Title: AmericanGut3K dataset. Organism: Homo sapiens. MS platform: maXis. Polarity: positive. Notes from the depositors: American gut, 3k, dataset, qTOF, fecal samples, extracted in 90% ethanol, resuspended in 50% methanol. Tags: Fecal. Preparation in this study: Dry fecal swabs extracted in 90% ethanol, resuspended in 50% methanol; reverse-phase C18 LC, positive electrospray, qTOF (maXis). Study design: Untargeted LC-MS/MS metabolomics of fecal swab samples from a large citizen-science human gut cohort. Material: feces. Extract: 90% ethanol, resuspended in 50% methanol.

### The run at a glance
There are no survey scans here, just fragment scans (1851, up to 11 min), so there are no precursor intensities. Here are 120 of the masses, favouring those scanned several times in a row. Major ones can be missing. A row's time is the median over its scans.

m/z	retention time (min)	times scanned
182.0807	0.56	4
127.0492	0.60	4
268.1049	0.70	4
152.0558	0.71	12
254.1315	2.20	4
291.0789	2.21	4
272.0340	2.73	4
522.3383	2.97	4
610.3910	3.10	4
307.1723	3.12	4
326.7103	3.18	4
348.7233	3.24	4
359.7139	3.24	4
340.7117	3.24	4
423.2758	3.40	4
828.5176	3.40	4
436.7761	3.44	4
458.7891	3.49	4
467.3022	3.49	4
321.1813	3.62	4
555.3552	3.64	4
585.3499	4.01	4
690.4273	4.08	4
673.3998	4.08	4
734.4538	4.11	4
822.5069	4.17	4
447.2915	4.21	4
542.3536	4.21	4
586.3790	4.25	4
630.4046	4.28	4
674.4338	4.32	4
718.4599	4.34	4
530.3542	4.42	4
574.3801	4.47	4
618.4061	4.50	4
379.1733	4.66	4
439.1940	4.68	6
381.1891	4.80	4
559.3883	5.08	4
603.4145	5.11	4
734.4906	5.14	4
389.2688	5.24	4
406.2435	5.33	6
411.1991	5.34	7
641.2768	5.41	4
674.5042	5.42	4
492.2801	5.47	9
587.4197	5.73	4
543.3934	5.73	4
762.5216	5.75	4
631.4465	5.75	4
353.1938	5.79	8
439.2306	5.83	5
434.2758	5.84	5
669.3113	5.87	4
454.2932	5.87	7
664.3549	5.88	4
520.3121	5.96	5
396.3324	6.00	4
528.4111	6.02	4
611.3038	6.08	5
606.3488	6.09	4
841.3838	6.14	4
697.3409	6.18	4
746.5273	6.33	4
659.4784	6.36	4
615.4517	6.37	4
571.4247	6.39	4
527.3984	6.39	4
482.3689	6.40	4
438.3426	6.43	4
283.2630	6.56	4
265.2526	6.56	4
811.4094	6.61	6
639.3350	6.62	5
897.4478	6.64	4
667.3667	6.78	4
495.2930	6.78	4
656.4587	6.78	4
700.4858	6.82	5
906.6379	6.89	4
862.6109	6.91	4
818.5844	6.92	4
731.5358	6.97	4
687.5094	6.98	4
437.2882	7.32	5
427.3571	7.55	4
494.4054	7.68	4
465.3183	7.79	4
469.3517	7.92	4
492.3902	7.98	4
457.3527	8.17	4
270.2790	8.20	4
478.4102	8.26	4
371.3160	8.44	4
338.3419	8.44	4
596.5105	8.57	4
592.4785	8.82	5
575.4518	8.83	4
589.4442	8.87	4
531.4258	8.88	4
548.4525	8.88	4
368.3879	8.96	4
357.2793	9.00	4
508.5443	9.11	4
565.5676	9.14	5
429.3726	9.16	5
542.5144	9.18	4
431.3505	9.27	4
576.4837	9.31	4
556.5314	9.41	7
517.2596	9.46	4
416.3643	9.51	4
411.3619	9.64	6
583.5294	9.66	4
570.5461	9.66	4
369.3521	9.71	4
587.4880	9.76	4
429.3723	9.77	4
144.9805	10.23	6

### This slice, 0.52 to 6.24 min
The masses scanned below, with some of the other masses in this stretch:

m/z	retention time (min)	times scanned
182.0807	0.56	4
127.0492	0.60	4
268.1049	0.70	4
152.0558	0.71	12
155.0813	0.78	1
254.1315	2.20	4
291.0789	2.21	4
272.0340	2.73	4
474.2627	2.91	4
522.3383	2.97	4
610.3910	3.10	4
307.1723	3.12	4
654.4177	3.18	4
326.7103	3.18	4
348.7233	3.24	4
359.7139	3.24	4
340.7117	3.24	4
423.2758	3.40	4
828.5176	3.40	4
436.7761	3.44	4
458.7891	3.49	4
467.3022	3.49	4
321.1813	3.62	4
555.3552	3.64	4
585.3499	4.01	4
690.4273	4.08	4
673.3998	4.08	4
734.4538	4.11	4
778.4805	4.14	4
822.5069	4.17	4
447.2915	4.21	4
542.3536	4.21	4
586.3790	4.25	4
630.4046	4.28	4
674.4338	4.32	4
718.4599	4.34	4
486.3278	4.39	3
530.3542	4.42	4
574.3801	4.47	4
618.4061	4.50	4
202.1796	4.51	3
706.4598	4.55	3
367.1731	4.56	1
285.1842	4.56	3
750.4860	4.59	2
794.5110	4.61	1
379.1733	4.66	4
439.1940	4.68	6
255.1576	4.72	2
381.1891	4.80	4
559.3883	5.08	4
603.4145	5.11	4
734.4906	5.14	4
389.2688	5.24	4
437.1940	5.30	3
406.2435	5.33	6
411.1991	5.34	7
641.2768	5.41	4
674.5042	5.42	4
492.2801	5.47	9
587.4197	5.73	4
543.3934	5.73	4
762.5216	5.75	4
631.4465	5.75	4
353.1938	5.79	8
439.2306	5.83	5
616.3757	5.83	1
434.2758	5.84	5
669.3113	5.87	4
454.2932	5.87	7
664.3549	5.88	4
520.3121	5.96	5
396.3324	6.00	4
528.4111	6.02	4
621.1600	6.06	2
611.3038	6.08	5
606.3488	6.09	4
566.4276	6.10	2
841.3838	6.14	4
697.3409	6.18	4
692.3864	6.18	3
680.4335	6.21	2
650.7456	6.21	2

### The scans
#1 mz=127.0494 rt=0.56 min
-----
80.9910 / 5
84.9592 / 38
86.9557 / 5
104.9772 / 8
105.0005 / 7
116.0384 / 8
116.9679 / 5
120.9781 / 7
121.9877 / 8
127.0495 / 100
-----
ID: Tentative composition C5H7N2O2+. A better scan would help confirm this.

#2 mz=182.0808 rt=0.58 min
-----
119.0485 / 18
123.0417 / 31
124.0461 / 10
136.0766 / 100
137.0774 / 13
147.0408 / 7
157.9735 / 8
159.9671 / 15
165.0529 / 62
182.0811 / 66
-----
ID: Ion formula C9H12NO3+; adduct and structure open. A better scan would help confirm this.

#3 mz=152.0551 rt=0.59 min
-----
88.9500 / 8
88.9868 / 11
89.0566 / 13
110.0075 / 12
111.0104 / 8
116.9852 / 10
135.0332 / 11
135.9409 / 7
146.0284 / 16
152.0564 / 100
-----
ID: Tentative composition C4H10NO5+. A better scan would help confirm this.

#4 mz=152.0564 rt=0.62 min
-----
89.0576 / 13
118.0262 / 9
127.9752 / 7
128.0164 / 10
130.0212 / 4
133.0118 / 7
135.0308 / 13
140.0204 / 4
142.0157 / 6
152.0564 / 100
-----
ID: Tentative composition C4H10NO5+. A better scan would help confirm this.

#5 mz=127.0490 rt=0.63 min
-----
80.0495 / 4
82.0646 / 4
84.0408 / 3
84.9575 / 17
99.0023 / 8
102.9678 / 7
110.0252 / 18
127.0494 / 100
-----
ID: C5H7N2O2+; most likely C5H6N2O2 as [M+H]+. No structure assigned.

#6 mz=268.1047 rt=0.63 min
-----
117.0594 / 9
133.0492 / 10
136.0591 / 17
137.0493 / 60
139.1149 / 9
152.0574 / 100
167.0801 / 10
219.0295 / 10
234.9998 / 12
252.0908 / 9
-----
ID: C10H14N5O4+; most likely C10H13N5O4 as [M+H]+. No structure assigned. A better scan would help confirm this.
Assigned peaks:
  133.0492: C5H9O4+
  152.0574: C7H8N2O2+•
Candidates for C10H13N5O4 [M+H]+, with the chance of each:
  Adenosine, Nc1ncnc2c1ncn2C1OC(CO)C(O)C1O: 0.28
  none of these: 0.72

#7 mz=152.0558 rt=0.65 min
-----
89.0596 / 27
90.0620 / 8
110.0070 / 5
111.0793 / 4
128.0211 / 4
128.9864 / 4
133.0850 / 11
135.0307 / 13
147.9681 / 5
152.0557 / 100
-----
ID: Ion formula C5H6N5O+; adduct and structure open. A better scan would help confirm this.

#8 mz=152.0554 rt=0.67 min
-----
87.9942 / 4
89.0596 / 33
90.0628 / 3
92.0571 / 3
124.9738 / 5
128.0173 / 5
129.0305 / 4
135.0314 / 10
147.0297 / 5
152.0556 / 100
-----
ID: Tentative composition C4H10NO5+. A better scan would help confirm this.

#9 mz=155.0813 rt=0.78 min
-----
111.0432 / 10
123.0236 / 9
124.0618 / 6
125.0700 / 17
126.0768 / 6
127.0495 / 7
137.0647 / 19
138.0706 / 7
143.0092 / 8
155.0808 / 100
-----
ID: C7H11N2O2+; most likely C7H10N2O2 as [M+H]+. No structure assigned.

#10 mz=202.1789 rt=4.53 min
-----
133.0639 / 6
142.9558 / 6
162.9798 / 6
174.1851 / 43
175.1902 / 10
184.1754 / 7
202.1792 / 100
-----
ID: Tentative composition C11H24NO2+.
Assigned peaks:
  174.1851: C10H24NO+ loss of CO
  202.1792: C11H24NO2+ precursor

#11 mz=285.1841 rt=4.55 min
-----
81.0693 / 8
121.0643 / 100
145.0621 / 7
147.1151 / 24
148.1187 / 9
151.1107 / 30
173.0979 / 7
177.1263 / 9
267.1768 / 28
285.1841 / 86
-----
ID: Tentatively Androsta-1,4-Dien-3,17-Dione, CC12C=CC(=O)C=C1CCC1C2CCC2(C)C(=O)CCC12 (C19H24O2, [M+H]+). Class: Steroids and steroid derivatives.
Assigned peaks:
  81.0693: C6H9+
  121.0643: C8H9O+
  151.1107: C10H15O+
  177.1263: C12H17O+
  285.1841: C19H25O2+ precursor
Candidates, with the chance of each:
  Androsta-1,4-Dien-3,17-Dione, CC12C=CC(=O)C=C1CCC1C2CCC2(C)C(=O)CCC12 as [M+H]+: 0.57
  CC12C=CC(=O)C=C1CCC1C2CCC2(C)C(O)CCC12O as [M+H-H2O]+: 0.17
  CC12C=CC(=O)C=C1CCC1C2CCC2(C)C(O)=CCC12 as [M+H]+: 0.06
  CC12CCC3C(CCC4=CC(=O)C=CC43C)C1CC(=O)C2 as [M+H]+: 0.05
  none of these: 0.15

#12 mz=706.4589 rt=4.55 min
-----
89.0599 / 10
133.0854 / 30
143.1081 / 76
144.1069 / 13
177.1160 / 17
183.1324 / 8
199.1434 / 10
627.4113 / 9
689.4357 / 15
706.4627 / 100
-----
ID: Low-mass fragments fit 89.0599 C4H9O2+.

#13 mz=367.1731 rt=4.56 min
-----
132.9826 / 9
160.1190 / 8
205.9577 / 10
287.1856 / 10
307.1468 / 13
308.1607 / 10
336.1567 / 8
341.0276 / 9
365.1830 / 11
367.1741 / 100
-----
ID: Tentative composition C17H28NaO7+. A better scan would help confirm this.

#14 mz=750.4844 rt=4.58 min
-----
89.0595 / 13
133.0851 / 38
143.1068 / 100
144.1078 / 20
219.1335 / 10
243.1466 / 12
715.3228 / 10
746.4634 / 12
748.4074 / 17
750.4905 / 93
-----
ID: Low-mass fragments fit 143.1068 C8H15O2+, 89.0595 C4H9O2+.

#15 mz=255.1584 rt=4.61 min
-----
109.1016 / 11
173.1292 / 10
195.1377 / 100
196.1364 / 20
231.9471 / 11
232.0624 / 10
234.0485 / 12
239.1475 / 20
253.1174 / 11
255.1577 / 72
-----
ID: Tentative composition C14H23O4+.
Assigned peaks:
  109.1016: C8H13+
  195.1377: C12H19O2+ loss of C2H4O2
  255.1577: C14H23O4+ precursor

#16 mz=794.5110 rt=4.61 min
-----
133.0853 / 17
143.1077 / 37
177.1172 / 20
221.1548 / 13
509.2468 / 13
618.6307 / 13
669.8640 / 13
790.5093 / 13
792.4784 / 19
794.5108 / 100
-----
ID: No annotation.

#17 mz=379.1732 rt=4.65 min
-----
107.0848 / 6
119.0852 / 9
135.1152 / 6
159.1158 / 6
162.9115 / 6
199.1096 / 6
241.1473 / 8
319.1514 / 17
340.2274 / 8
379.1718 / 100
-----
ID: Tentative composition C20H27O7+. A better scan would help confirm this.

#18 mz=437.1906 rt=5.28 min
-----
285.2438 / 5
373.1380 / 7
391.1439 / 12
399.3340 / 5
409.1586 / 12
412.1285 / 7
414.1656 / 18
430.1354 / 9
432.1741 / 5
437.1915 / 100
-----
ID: Precursor loses C2H4 to 409.1586.

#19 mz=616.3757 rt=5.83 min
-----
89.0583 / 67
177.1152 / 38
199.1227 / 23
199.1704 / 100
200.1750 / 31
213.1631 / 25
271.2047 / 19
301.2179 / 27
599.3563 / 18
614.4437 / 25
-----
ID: No annotation.

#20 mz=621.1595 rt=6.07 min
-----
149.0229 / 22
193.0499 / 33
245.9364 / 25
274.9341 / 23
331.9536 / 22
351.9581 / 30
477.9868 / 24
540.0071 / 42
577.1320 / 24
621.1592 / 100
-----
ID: No confident match or formula.

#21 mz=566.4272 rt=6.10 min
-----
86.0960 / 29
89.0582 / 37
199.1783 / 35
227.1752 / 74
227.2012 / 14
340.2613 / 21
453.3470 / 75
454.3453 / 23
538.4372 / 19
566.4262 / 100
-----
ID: Tentative composition C30H56N5O5+. Class: Carboxylic acids and derivatives.
Assigned peaks:
  86.0960: C5H12N+
  227.1752: C12H23N2O2+
  227.2012: C14H27O2+
  453.3470: C29H45N2O2+
  566.4262: C30H56N5O5+ precursor
Candidates for C30H55N5O5 [M+H]+, with the chance of each:
  Viscumamide, CCC(C)C1NC(=O)C(CC(C)C)NC(=O)C(C(C)CC)NC(=O)C(CC(C)C)NC(=O)C(CC(C)C)NC1=O: 0.15
  CC(C)CC1NC(=O)C(CC(C)C)NC(=O)C(CC(C)C)NC(=O)C(CC(C)C)NC(=O)C(CC(C)C)NC1=O: 0.14
  Clavatustide C, CCC(C)C1NC(=O)C(CC(C)C)NC(=O)C(CC(C)C)NC(=O)C(CC(C)C)NC(=O)C(C(C)CC)NC1=O: 0.10
  Cyclo-(L-Ile-Leu-Leu-Leu-Leu), CCC(C)C1NC(=O)C(CC(C)C)NC(=O)C(CC(C)C)NC(=O)C(CC(C)C)NC(=O)C(CC(C)C)NC1=O: 0.07
  none of these: 0.54

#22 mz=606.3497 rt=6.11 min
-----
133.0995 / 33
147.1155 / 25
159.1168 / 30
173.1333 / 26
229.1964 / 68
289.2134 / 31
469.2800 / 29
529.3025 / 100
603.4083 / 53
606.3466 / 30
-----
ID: Tentative composition C29H52NO12+. A better scan would help confirm this.
Assigned peaks:
  147.1155: C11H15+
  159.1168: C12H15+
  469.2800: C25H41O8+
  529.3025: C27H45O10+ loss of C2H7NO2
  606.3466: C29H52NO12+ precursor

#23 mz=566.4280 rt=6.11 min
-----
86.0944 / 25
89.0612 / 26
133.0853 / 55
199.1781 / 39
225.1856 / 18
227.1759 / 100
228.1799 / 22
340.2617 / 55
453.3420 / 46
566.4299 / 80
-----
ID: Tentative composition C30H56N5O5+.
Assigned peaks:
  225.1856: C14H25O2+
  227.1759: C12H23N2O2+
  453.3420: C24H45N4O4+
  566.4299: C30H56N5O5+ precursor
Candidates for C30H55N5O5 [M+H]+, with the chance of each:
  CC(C)CC1NC(=O)C(CC(C)C)NC(=O)C(CC(C)C)NC(=O)C(CC(C)C)NC(=O)C(CC(C)C)NC1=O: 0.19
  Viscumamide, CCC(C)C1NC(=O)C(CC(C)C)NC(=O)C(C(C)CC)NC(=O)C(CC(C)C)NC(=O)C(CC(C)C)NC1=O: 0.11
  Clavatustide C, CCC(C)C1NC(=O)C(CC(C)C)NC(=O)C(CC(C)C)NC(=O)C(CC(C)C)NC(=O)C(C(C)CC)NC1=O: 0.10
  Cyclo-(L-Ile-Leu-Leu-Leu-Leu), CCC(C)C1NC(=O)C(CC(C)C)NC(=O)C(CC(C)C)NC(=O)C(CC(C)C)NC(=O)C(CC(C)C)NC1=O: 0.09
  none of these: 0.51

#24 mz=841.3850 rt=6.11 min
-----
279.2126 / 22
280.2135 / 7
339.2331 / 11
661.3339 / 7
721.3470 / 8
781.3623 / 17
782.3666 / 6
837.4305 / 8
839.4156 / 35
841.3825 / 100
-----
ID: Tentative composition C41H54N8NaO10+. A better scan would help confirm this.
Assigned peaks:
  279.2126: C10H27N6O3+
  781.3623: C39H50N8NaO8+ loss of C2H4O2
  841.3825: C41H54N8NaO10+ precursor

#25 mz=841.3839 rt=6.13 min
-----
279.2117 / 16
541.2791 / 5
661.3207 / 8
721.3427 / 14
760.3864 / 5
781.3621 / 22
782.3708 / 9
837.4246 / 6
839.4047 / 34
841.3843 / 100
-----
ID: Tentative composition C41H54N8NaO10+. A better scan would help confirm this.
Assigned peaks:
  661.3207: C35H42N8NaO4+
  781.3621: C39H50N8NaO8+ loss of C2H4O2
  841.3843: C41H54N8NaO10+ precursor

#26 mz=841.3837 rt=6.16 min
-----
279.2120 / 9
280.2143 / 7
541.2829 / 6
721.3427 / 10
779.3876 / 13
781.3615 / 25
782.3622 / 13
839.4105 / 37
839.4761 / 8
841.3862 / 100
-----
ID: Tentative composition C41H54N8NaO10+. A better scan would help confirm this.
Assigned peaks:
  279.2120: C10H27N6O3+
  779.3876: C40H52N8NaO7+ loss of CH2O3
  781.3615: C39H50N8NaO8+ loss of C2H4O2
  782.3622: C40H51N6NaO9+•
  841.3862: C41H54N8NaO10+ precursor

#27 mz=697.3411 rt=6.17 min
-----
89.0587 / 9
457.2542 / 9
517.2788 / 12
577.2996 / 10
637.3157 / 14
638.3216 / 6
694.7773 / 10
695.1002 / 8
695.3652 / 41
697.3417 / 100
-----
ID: Tentative composition C33H54NaO14+. A better scan would help confirm this.
Assigned peaks:
  89.0587: C4H9O2+
  457.2542: C25H38NaO6+
  517.2788: C27H42NaO8+
  637.3157: C31H50NaO12+ loss of C2H4O2
  697.3417: C33H54NaO14+ precursor

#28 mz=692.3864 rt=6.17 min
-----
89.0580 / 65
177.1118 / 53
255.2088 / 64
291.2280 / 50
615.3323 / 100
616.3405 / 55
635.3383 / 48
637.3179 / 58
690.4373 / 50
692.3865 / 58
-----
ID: Tentative composition C33H58NO14+. A better scan would help confirm this.
Assigned peaks:
  255.2088: C19H27+
  615.3323: C31H51O12+ loss of C2H7NO2
  616.3405: C31H52O12+•
  692.3865: C33H58NO14+ precursor

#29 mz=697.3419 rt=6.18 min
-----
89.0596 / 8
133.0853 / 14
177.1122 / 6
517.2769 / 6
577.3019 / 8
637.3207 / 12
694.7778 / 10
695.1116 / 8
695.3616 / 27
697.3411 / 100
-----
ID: Tentative composition C33H54NaO14+. A better scan would help confirm this.
Assigned peaks:
  89.0596: C4H9O2+
  133.0853: C6H13O3+
  517.2769: C27H42NaO8+
  577.3019: C31H45O10+
  697.3411: C33H54NaO14+ precursor

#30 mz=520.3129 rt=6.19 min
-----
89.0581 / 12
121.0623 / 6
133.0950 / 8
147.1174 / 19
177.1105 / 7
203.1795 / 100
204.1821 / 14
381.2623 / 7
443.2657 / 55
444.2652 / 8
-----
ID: Tentative composition C25H46NO10+.
Assigned peaks:
  147.1174: C11H15+
  203.1795: C15H23+
  381.2623: C22H37O5+
  443.2657: C23H39O8+ loss of C2H7NO2

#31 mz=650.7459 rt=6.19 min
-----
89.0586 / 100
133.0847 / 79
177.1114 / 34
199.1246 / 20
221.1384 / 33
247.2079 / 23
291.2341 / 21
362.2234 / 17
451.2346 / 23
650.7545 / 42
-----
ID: Low-mass fragments fit 89.0586 C4H9O2+.

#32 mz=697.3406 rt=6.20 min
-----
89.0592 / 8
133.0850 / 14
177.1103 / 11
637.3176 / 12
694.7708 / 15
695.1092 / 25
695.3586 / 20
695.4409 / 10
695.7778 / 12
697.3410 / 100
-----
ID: Tentative composition C33H54NaO14+. A better scan would help confirm this.

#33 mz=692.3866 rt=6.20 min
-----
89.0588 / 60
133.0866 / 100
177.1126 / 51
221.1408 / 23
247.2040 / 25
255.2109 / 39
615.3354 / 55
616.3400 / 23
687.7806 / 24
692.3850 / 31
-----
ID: Tentative composition C33H58NO14+.
Assigned peaks:
  89.0588: C4H9O2+
  133.0866: C6H13O3+
  221.1408: C13H19NO2+•
  247.2040: C17H27O+
  255.2109: C19H27+
  615.3354: C31H51O12+ loss of C2H7NO2
  692.3850: C33H58NO14+ precursor

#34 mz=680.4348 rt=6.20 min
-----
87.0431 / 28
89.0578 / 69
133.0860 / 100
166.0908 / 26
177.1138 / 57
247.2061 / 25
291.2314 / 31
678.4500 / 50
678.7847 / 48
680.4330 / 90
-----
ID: Low-mass fragments fit 133.0860 C6H13O3+, 87.0431 C4H7O2+.

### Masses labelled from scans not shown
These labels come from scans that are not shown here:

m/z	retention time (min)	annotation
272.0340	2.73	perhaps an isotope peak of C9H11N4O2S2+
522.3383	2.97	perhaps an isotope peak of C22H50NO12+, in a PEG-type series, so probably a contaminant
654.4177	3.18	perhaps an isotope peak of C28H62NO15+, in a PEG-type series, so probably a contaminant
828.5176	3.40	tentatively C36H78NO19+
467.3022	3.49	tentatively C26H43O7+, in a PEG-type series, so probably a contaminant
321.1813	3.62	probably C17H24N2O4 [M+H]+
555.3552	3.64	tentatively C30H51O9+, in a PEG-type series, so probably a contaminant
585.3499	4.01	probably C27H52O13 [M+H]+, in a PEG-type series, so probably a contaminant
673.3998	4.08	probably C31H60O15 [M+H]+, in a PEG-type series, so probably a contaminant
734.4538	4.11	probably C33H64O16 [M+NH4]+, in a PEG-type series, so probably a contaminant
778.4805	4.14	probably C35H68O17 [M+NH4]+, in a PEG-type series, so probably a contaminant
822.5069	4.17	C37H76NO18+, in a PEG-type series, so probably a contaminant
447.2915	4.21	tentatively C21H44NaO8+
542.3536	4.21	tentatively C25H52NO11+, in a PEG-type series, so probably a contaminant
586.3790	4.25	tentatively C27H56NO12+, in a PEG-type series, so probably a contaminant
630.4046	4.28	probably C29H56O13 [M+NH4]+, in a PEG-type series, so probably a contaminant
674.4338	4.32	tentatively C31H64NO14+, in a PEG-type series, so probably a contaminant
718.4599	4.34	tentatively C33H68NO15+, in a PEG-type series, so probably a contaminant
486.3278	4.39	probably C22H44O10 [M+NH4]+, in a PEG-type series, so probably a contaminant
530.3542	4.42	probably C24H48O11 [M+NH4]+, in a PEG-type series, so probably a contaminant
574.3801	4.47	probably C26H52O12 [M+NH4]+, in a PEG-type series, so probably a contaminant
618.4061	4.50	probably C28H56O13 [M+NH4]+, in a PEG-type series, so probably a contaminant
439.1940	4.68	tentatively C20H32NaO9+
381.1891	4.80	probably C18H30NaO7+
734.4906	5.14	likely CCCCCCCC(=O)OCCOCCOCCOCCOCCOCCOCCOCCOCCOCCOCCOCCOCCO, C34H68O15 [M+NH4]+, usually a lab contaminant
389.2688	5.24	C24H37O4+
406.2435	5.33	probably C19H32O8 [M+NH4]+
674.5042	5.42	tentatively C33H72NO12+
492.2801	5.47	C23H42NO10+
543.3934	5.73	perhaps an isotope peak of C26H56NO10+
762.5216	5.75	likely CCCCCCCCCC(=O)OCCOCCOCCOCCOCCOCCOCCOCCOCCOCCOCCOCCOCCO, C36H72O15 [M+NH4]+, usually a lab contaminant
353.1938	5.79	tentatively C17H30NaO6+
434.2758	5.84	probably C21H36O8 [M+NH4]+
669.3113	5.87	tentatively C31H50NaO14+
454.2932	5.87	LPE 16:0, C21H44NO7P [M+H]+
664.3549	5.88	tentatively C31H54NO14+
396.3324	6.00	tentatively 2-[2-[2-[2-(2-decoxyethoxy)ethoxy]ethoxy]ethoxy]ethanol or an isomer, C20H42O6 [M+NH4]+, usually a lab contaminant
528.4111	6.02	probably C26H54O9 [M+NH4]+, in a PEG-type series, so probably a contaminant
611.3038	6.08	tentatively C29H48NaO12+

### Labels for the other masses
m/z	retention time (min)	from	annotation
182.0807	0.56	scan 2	probably C9H12NO3+
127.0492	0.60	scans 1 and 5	probably C5H6N2O2 [M+H]+
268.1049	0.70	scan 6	probably C10H13N5O4 [M+H]+
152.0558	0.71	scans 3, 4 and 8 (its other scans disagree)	tentatively C4H10NO5+
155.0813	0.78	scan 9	probably C7H10N2O2 [M+H]+
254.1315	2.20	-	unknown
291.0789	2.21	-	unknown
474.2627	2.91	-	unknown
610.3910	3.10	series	likely an ethoxylated polymer, in a series with steps of C2H4O
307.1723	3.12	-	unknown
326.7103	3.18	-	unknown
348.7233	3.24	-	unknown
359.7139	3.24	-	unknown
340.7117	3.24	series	likely an ethoxylated polymer, in a series with steps of C2H4O
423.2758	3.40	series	likely an ethoxylated polymer, in a series with steps of C2H4O
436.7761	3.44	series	likely an ethoxylated polymer, in a series with steps of C2H4O
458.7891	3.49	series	likely an ethoxylated polymer, in a series with steps of C2H4O
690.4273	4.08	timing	probably [M+NH4]+ of the molecule that gives 673.3998 (C31H60O15), in a PEG-type series, so probably a contaminant
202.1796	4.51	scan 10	tentatively C11H24NO2+
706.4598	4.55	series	likely an ethoxylated polymer, in a series with steps of C2H4O
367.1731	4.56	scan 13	tentatively C17H28NaO7+
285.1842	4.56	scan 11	tentatively Androsta-1,4-Dien-3,17-Dione, C19H24O2 [M+H]+
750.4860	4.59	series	likely an ethoxylated polymer, in a series with steps of C2H4O
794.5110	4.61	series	likely an ethoxylated polymer, in a series with steps of C2H4O
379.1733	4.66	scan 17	tentatively C20H27O7+
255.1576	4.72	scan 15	tentatively C14H23O4+
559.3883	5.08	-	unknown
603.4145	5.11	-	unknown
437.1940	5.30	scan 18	unknown
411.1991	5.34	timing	probably [M+Na]+ of the molecule that gives 406.2435 (C19H32O8)
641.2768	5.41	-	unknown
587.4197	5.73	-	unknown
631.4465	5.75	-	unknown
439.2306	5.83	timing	probably [M+Na]+ of the molecule that gives 434.2758 (C21H36O8)
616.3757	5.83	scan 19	unknown
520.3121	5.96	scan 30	tentatively C25H46NO10+
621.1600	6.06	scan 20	unknown
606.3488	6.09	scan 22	tentatively C29H52NO12+
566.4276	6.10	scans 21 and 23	tentatively C30H56N5O5+
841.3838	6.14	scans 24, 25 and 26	tentatively C41H54N8NaO10+
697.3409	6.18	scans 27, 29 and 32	tentatively C33H54NaO14+
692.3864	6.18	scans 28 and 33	tentatively C33H58NO14+
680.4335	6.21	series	likely an ethoxylated polymer, in a series with steps of C2H4O
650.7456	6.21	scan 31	unknown

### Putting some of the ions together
- At 4.08 min, 2 masses probably come from one molecule, C31H60O15, in a PEG-type series, so probably a contaminant: 673.3998 [M+H]+ and 690.4273 [M+NH4]+.
- At 5.33 min, 2 masses probably come from one molecule, C19H32O8: 406.2435 [M+NH4]+ and 411.1991 [M+Na]+.
- At 5.84 min, 2 masses probably come from one molecule, C21H36O8: 434.2758 [M+NH4]+ and 439.2306 [M+Na]+.